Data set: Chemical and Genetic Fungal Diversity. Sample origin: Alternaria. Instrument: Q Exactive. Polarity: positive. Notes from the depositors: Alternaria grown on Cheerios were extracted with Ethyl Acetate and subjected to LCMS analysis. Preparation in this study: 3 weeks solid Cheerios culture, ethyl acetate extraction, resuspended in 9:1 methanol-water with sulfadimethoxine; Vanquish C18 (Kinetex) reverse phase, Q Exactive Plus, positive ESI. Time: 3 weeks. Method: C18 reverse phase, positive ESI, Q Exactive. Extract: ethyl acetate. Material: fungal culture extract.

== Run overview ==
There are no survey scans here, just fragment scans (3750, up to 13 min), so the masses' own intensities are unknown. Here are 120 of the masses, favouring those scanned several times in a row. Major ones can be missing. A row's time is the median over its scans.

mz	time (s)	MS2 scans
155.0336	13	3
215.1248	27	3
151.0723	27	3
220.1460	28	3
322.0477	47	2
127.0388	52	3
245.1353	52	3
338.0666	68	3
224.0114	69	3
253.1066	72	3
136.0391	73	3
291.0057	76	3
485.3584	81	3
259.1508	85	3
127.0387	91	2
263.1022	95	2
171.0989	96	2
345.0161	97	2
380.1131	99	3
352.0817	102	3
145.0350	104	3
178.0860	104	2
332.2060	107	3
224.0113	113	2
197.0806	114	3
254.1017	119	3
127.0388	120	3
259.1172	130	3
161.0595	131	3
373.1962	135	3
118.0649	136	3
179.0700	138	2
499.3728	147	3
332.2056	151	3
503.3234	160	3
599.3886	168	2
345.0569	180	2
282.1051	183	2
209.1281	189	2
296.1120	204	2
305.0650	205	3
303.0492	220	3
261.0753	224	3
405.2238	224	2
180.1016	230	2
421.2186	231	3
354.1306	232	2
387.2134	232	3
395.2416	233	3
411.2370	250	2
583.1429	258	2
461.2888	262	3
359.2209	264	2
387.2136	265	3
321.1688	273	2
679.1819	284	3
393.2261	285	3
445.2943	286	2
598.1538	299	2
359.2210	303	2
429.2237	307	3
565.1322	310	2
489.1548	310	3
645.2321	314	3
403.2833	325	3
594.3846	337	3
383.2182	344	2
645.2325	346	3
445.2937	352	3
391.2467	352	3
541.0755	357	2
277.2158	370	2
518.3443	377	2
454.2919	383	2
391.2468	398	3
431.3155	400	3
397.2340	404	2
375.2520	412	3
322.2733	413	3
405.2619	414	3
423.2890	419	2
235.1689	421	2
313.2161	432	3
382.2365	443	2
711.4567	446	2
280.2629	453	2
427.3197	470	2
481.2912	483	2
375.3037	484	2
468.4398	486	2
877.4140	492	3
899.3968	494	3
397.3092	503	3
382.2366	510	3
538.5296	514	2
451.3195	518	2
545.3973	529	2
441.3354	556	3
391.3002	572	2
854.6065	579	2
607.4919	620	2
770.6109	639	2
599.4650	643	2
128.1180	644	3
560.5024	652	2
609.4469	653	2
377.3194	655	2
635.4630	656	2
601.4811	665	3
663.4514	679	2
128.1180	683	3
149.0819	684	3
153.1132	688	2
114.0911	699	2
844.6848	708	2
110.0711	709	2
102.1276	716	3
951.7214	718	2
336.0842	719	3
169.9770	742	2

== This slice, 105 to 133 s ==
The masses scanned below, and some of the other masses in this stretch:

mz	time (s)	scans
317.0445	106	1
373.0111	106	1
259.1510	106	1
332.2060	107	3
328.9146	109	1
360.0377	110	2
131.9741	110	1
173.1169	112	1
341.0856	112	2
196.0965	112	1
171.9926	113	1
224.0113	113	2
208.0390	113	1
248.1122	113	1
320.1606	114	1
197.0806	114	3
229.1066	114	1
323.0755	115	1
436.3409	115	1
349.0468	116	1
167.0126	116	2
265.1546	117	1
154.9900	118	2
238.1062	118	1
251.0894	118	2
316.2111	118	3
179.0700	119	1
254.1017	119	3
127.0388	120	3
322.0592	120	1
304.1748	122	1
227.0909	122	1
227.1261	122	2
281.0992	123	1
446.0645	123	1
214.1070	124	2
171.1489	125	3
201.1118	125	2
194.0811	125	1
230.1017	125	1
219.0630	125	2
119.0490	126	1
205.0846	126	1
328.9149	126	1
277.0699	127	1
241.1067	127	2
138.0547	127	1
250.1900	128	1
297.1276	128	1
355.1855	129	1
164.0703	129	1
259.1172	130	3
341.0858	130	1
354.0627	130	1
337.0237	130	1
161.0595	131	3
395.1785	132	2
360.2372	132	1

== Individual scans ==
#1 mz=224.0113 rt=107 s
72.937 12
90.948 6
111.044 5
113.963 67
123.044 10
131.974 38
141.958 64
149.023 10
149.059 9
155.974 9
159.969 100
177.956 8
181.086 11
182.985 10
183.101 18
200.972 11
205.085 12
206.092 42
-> Probably not a sample metabolite as such: iron adduct ion, FeC7H10N3O2+. (p = 0.88)

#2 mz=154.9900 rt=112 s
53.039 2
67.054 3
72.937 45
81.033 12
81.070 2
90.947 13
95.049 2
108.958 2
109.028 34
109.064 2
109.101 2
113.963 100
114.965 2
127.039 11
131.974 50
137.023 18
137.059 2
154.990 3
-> Probably not a sample metabolite as such: iron adduct ion, FeC4H7N2O+. (p = 0.93)

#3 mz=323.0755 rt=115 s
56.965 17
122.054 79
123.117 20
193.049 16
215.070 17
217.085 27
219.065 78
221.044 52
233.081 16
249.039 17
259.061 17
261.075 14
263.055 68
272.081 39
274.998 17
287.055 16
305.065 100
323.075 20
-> Likely formula C15H14O8 ([M+H]+, ion C15H15O8+). (p = 0.96).
Peaks: 193.049 = C10H9O4+ | 215.070 = C13H11O3+ | 217.085 = C13H13O3+ | 219.065 = C12H11O4+ | 221.044 = C11H9O5+ | 233.081 = C13H13O4+ | 249.039 = C12H9O6+ | 261.075 = C14H13O5+ | 263.055 = C13H11O6+ | 287.055 = C15H11O6+ | 305.065 = C15H13O7+ | 323.075 = C15H15O8+ precursor

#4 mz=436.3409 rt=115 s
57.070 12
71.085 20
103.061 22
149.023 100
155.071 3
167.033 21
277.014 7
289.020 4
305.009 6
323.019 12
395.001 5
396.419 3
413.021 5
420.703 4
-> Likely formula C26H42O4 ([M+NH4]+, ion C26H46NO4+). (p = 0.80). Likely class: Benzene and substituted derivatives.
Peaks: 57.070 = C4H9+ | 71.085 = C5H11+ | 149.023 = C8H5O3+ | 167.033 = C8H7O4+
Ranked candidates for C26H42O4 [M+NH4]+: Dinonyl phthalate, CCCCCCCCCOC(=O)c1ccccc1C(=O)OCCCCCCCCC 0.13 | Di(2,6-dimethyl-4-heptyl) phthalate, CC(C)CC(CC(C)C)OC(=O)c1ccccc1C(=O)OC(CC(C)C)CC(C)C 0.04 | something else 0.83

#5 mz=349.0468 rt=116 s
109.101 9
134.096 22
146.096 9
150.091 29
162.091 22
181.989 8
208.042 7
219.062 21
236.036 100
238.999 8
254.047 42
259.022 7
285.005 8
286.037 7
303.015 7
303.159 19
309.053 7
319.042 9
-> Fragments with one fitting formula: 146.096 C10H12N+, 134.096 C9H12N+, 109.101 C8H13+.

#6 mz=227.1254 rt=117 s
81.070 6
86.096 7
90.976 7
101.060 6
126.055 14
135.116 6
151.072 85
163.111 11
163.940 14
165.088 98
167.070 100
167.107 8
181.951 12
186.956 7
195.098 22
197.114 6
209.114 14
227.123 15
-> Mass differences fit CH4O to 195.098. Fragments with one fitting formula: 163.111 C11H15O+, 101.060 C5H9O2+, 86.096 C5H12N+.

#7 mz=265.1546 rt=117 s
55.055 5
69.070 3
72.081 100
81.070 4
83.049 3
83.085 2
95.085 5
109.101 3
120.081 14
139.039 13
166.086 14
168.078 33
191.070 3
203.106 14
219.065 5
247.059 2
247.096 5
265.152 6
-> [M+H]+ of C14H20N2O3; a weak lead is Valylphenylalanine, CC(C)C(N)C(=O)NC(Cc1ccccc1)C(=O)O or something close to it. (p = 0.56). Likely class: Carboxylic acids and derivatives.
Peaks: 55.055 = C4H7+ | 72.081 = C4H10N+ | 81.070 = C6H9+ | 95.085 = C7H11+ | 120.081 = C8H10N+ | 139.039 = C7H7O3+ | 166.086 = C9H12NO2+ | 168.078 = C9H12O3+• | 203.106 = C13H15O2+ | 265.152 = C14H21N2O3+ precursor

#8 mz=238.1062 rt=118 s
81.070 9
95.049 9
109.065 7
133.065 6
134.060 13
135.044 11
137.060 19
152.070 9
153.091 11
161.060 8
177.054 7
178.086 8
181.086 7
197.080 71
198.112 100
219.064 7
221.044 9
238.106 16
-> Ion formula probably C12H16NO4+. (p = 0.64).
Peaks: 81.070 = C6H9+ | 95.049 = C6H7O+ | 109.065 = C7H9O+ | 133.065 = C9H9O+ | 134.060 = C8H8NO+ | 135.044 = C8H7O2+ | 137.060 = C8H9O2+ | 152.070 = C8H10NO2+ | 153.091 = C9H13O2+ | 161.060 = C10H9O2+ | 177.054 = C10H9O3+ | 178.086 = C10H12NO2+ | 181.086 = C10H13O3+ | 197.080 = C10H13O4+ | 238.106 = C12H16NO4+ precursor

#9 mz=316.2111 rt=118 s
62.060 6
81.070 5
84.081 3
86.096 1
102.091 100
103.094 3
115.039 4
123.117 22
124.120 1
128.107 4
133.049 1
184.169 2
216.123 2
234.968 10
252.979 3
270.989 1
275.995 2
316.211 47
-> Likely formula C16H29NO5 ([M+H]+, ion C16H30NO5+). (p = 0.90). Likely class: Fatty Acyls.
Peaks: 62.060 = C2H8NO+ | 81.070 = C6H9+ | 102.091 = C5H12NO+ | 115.039 = C5H7O3+ | 123.117 = C9H15+ | 316.211 = C16H30NO5+ precursor
Ranked candidates for C16H29NO5 [M+H]+: COC(=O)CCC(=O)OCCN1C(C)(C)CC(O)CC1(C)C 0.11 | CC1(C)CC(OC(=O)CCCC(=O)O)CC(C)(C)N1CCO (in silico) 0.03 | COC(=O)CCC(=O)OC1CC(C)(C)N(CCO)C(C)(C)C1 (in silico) 0.03 | something else 0.83

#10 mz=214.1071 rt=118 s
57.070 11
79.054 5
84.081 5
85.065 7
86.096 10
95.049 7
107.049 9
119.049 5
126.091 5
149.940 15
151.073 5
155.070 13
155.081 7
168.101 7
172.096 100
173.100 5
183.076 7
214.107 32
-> Likely formula C10H15NO4 ([M+H]+, ion C10H16NO4+). (p = 0.76).
Peaks: 57.070 = C4H9+ | 79.054 = C6H7+ | 84.081 = C5H10N+ | 85.065 = C5H9O+ | 86.096 = C5H12N+ | 95.049 = C6H7O+ | 107.049 = C7H7O+ | 119.049 = C8H7O+ | 126.091 = C7H12NO+ | 155.070 = C8H11O3+ | 168.101 = C9H14NO2+ | 172.096 = C8H14NO3+ | 214.107 = C10H16NO4+ precursor

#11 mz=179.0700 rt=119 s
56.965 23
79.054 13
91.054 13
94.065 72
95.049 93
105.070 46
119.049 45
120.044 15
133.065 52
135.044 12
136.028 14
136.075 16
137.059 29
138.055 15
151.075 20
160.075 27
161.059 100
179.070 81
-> Likely formula C10H10O3 ([M+H]+, ion C10H11O3+). (p = 0.84).
Peaks: 79.054 = C6H7+ | 91.054 = C7H7+ | 95.049 = C6H7O+ | 105.070 = C8H9+ | 119.049 = C8H7O+ | 133.065 = C9H9O+ | 135.044 = C8H7O2+ | 137.059 = C8H9O2+ | 151.075 = C9H11O2+ | 161.059 = C10H9O2+ | 179.070 = C10H11O3+ precursor

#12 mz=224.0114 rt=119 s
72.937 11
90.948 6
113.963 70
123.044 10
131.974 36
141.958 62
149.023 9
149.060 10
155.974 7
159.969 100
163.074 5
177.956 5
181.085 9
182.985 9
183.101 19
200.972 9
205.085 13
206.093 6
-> Probably not a sample metabolite as such: iron adduct ion, FeC7H10N3O2+. (p = 0.88)

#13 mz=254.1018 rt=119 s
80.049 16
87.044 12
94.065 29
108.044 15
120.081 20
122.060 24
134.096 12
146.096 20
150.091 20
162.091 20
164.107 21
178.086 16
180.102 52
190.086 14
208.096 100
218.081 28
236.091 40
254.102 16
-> Composition C12H16NO5+; not identified further. (p = 1.00).
Peaks: 80.049 = C5H6N+ | 87.044 = C4H7O2+ | 94.065 = C6H8N+ | 108.044 = C6H6NO+ | 120.081 = C8H10N+ | 122.060 = C7H8NO+ | 134.096 = C9H12N+ | 146.096 = C10H12N+ | 150.091 = C9H12NO+ | 162.091 = C10H12NO+ | 164.107 = C10H14NO+ | 178.086 = C10H12NO2+ | 180.102 = C10H14NO2+ | 190.086 = C11H12NO2+ | 208.096 = C11H14NO3+ | 218.081 = C12H12NO3+ | 236.091 = C12H14NO4+ | 254.102 = C12H16NO5+ precursor

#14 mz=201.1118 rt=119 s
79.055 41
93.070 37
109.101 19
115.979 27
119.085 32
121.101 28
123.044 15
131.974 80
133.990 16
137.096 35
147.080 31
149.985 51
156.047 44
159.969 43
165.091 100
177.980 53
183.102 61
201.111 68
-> Likely formula C10H16O4 ([M+H]+, ion C10H17O4+). (p = 0.77).
Peaks: 79.055 = C6H7+ | 93.070 = C7H9+ | 109.101 = C8H13+ | 119.085 = C9H11+ | 123.044 = C7H7O2+ | 137.096 = C9H13O+ | 147.080 = C10H11O+ | 165.091 = C10H13O2+ | 183.102 = C10H15O3+ | 201.111 = C10H17O4+ precursor

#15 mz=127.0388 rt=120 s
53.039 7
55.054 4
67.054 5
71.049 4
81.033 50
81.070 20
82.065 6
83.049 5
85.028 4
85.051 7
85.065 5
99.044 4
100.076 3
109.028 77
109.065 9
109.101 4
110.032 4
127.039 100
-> Composition C6H7O3+; not identified further. (p = 1.00).
Peaks: 53.039 = C4H5+ | 55.054 = C4H7+ | 71.049 = C4H7O+ | 81.033 = C5H5O+ | 83.049 = C5H7O+ | 85.028 = C4H5O2+ | 99.044 = C5H7O2+ | 109.028 = C6H5O2+ | 127.039 = C6H7O3+ precursor

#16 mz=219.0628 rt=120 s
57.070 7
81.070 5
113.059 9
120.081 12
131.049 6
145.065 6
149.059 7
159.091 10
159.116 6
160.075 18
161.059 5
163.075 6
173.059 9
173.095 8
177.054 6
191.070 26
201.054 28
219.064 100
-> Fragments with one fitting formula: 113.059 C6H9O2+, 81.070 C6H9+, 57.070 C4H9+.

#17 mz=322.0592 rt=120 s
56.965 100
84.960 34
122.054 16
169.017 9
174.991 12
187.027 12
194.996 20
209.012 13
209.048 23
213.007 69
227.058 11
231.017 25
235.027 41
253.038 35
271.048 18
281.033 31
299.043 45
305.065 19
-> Probably not a sample metabolite as such: calcium adduct ion, CaC13H16NO6+. (p = 0.72)

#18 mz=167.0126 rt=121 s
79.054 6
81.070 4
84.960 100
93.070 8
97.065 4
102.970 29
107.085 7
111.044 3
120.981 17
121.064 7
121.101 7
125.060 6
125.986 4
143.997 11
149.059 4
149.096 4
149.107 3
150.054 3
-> Likely inorganic or metal-containing ion. (p = 0.80)

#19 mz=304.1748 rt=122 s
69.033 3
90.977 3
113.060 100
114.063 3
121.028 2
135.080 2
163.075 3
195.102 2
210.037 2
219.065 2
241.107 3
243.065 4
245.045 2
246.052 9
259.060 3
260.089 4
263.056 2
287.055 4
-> [M+NH4]+ of C14H22O6; a weak lead is C=C(C)C(=O)OCCOCCOCCOC(=O)C(=C)C or something close to it. (p = 0.51).
Peaks: 113.060 = C6H9O2+
Ranked candidates for C14H22O6 [M+NH4]+: C=C(C)C(=O)OCCOCCOCCOC(=O)C(=C)C 0.41 | something else 0.59

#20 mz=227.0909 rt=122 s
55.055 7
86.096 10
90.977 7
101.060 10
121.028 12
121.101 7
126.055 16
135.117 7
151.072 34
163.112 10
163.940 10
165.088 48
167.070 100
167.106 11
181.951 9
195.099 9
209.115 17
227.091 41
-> Ion formula probably C11H15O5+.

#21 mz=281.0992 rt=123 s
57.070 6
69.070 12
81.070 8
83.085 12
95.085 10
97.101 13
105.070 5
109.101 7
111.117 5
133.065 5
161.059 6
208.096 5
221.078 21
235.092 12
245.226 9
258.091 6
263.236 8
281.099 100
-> Likely formula C12H18O6 ([M+Na]+, ion C12H18NaO6+). (p = 0.78).
Peaks: 57.070 = C4H9+ | 69.070 = C5H9+ | 81.070 = C6H9+ | 83.085 = C6H11+ | 95.085 = C7H11+ | 97.101 = C7H13+ | 105.070 = C8H9+ | 109.101 = C8H13+ | 111.117 = C8H15+ | 133.065 = C9H9O+ | 161.059 = C10H9O2+ | 221.078 = C10H14NaO4+ | 281.099 = C12H18NaO6+ precursor

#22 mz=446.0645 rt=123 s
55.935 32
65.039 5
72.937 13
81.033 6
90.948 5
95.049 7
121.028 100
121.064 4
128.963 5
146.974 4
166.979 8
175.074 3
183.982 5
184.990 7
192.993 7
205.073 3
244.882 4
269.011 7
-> Fragments with one fitting formula: 95.049 C6H7O+, 81.033 C5H5O+.

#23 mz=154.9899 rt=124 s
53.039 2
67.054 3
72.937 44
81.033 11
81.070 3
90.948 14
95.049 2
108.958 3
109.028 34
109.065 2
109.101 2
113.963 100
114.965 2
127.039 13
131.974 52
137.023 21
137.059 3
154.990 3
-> Probably not a sample metabolite as such: iron adduct ion, FeC4H7N2O+. (p = 0.93)

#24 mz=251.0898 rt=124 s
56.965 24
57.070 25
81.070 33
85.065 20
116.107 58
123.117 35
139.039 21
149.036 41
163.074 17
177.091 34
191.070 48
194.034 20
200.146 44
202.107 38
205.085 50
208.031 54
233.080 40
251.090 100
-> Ion formula probably C13H15O5+. This scan alone may not settle the call.

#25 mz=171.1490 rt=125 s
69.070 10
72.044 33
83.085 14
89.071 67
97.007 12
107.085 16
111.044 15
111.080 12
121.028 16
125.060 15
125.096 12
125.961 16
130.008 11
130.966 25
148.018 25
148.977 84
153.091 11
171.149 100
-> Ion formula probably C9H19N2O+.

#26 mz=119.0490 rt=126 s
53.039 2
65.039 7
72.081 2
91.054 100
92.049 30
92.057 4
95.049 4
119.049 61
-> Composition C8H7O+; not identified further. (p = 0.99).
Peaks: 65.039 = C5H5+ | 91.054 = C7H7+ | 119.049 = C8H7O+ precursor

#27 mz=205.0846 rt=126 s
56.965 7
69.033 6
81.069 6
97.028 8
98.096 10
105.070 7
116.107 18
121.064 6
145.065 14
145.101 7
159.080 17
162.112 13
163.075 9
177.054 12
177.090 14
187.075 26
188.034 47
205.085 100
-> Ion formula probably C12H13O3+. The call may need more than this one scan. (p = 0.67).
Peaks: 69.033 = C4H5O+ | 81.069 = C6H9+ | 97.028 = C5H5O2+ | 105.070 = C8H9+ | 121.064 = C8H9O+ | 145.065 = C10H9O+ | 159.080 = C11H11O+ | 163.075 = C10H11O2+ | 177.054 = C10H9O3+ | 177.090 = C11H13O2+ | 187.075 = C12H11O2+ | 205.085 = C12H13O3+ precursor

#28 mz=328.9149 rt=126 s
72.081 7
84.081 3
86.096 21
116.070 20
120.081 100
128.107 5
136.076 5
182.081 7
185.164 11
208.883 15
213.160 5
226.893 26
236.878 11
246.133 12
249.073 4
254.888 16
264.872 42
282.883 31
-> Fragments with one fitting formula: 120.081 C8H10N+, 116.070 C5H10NO2+, 86.096 C5H12N+, 72.081 C4H10N+. Commonly read as 120.081 (phenylalanine immonium), 86.096 (leucine or isoleucine immonium), though other structures fit.

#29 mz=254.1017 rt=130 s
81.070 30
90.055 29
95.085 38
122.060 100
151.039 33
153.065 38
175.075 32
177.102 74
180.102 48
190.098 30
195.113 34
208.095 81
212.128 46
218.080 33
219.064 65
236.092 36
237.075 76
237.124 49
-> Likely formula C12H15NO5 ([M+H]+, ion C12H16NO5+). (p = 0.77).
Peaks: 81.070 = C6H9+ | 90.055 = C3H8NO2+ | 95.085 = C7H11+ | 122.060 = C7H8NO+ | 151.039 = C8H7O3+ | 175.075 = C11H11O2+ | 180.102 = C10H14NO2+ | 218.080 = C12H12NO3+ | 219.064 = C12H11O4+ | 237.075 = C12H13O5+

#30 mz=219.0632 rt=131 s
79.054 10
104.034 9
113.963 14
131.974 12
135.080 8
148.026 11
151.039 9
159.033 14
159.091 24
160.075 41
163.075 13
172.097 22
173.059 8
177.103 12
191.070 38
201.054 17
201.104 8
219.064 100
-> Fragments with one fitting formula: 135.080 C9H11O+, 79.054 C6H7+.

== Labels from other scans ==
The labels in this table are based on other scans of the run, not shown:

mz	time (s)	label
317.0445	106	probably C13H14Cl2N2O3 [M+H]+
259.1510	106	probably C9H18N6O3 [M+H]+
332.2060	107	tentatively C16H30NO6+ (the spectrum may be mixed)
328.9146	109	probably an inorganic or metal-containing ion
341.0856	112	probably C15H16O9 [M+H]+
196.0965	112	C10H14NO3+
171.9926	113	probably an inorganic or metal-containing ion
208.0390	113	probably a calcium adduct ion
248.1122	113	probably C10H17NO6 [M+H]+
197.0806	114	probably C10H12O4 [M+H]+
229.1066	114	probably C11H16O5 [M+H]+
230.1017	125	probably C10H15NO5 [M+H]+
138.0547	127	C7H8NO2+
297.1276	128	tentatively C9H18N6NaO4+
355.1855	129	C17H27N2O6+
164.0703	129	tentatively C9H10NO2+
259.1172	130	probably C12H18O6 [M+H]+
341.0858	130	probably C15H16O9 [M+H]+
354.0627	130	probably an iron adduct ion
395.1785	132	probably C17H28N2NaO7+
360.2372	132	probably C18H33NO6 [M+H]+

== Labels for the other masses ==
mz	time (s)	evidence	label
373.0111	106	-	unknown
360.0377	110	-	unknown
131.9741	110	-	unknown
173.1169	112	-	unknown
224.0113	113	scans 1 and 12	probably an iron adduct ion
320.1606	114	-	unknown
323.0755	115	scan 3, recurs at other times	probably C15H14O8 [M+H]+ (perhaps background, or a peak's tail)
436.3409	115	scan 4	probably C26H42O4 [M+NH4]+
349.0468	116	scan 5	unknown
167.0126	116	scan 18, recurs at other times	probably an inorganic or metal-containing ion (perhaps background, or a peak's tail)
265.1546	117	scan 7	tentatively Valylphenylalanine or an isomer, C14H20N2O3 [M+H]+
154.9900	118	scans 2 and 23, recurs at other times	probably an iron adduct ion (perhaps background, or a peak's tail)
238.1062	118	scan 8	tentatively C12H16NO4+
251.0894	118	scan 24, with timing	tentatively C13H15O5+, though it may just be [M+Na]+ of the molecule that gives 229.1066 (C11H16O5)
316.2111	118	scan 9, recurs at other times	probably C16H29NO5 [M+H]+ (perhaps background, or a peak's tail)
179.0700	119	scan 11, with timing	probably [M+H-H2O]+ of the molecule that gives 197.0806 (C10H12O4)
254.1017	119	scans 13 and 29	probably C12H15NO5 [M+H]+
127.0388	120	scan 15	C6H7O3+
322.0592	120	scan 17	probably a calcium adduct ion
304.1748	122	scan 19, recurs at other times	tentatively C=C(C)C(=O)OCCOCCOCCOC(=O)C(=C)C or an isomer, C14H22O6 [M+NH4]+, usually a lab contaminant (perhaps background, or a peak's tail)
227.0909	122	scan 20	tentatively C11H15O5+
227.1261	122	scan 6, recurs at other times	unknown (perhaps background, or a peak's tail)
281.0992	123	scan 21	probably C12H18O6 [M+Na]+
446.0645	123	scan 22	unknown
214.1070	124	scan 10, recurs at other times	probably C10H15NO4 [M+H]+ (perhaps background, or a peak's tail)
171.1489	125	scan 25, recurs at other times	tentatively C9H19N2O+ (perhaps background, or a peak's tail)
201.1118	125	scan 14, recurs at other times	probably C10H16O4 [M+H]+ (perhaps background, or a peak's tail)
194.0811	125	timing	probably [M+H-2H2O]+ of the molecule that gives 230.1017 (C10H15NO5)
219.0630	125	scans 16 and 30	unknown
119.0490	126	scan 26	C8H7O+
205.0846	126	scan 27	tentatively C12H13O3+
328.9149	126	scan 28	unknown
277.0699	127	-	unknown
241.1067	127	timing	probably [M+H-H2O]+ of the molecule that gives 259.1172 (C12H18O6)
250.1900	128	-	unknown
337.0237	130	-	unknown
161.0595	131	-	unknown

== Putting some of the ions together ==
- At 114 s, 2 masses probably come from one molecule, C10H12O4: 197.0806 [M+H]+ and 179.0700 [M+H-H2O]+.
- At 125 s, 2 masses probably come from one molecule, C10H15NO5: 230.1017 [M+H]+ and 194.0811 [M+H-2H2O]+.
- At 130 s, 2 masses probably come from one molecule, C12H18O6: 259.1172 [M+H]+ and 241.1067 [M+H-H2O]+.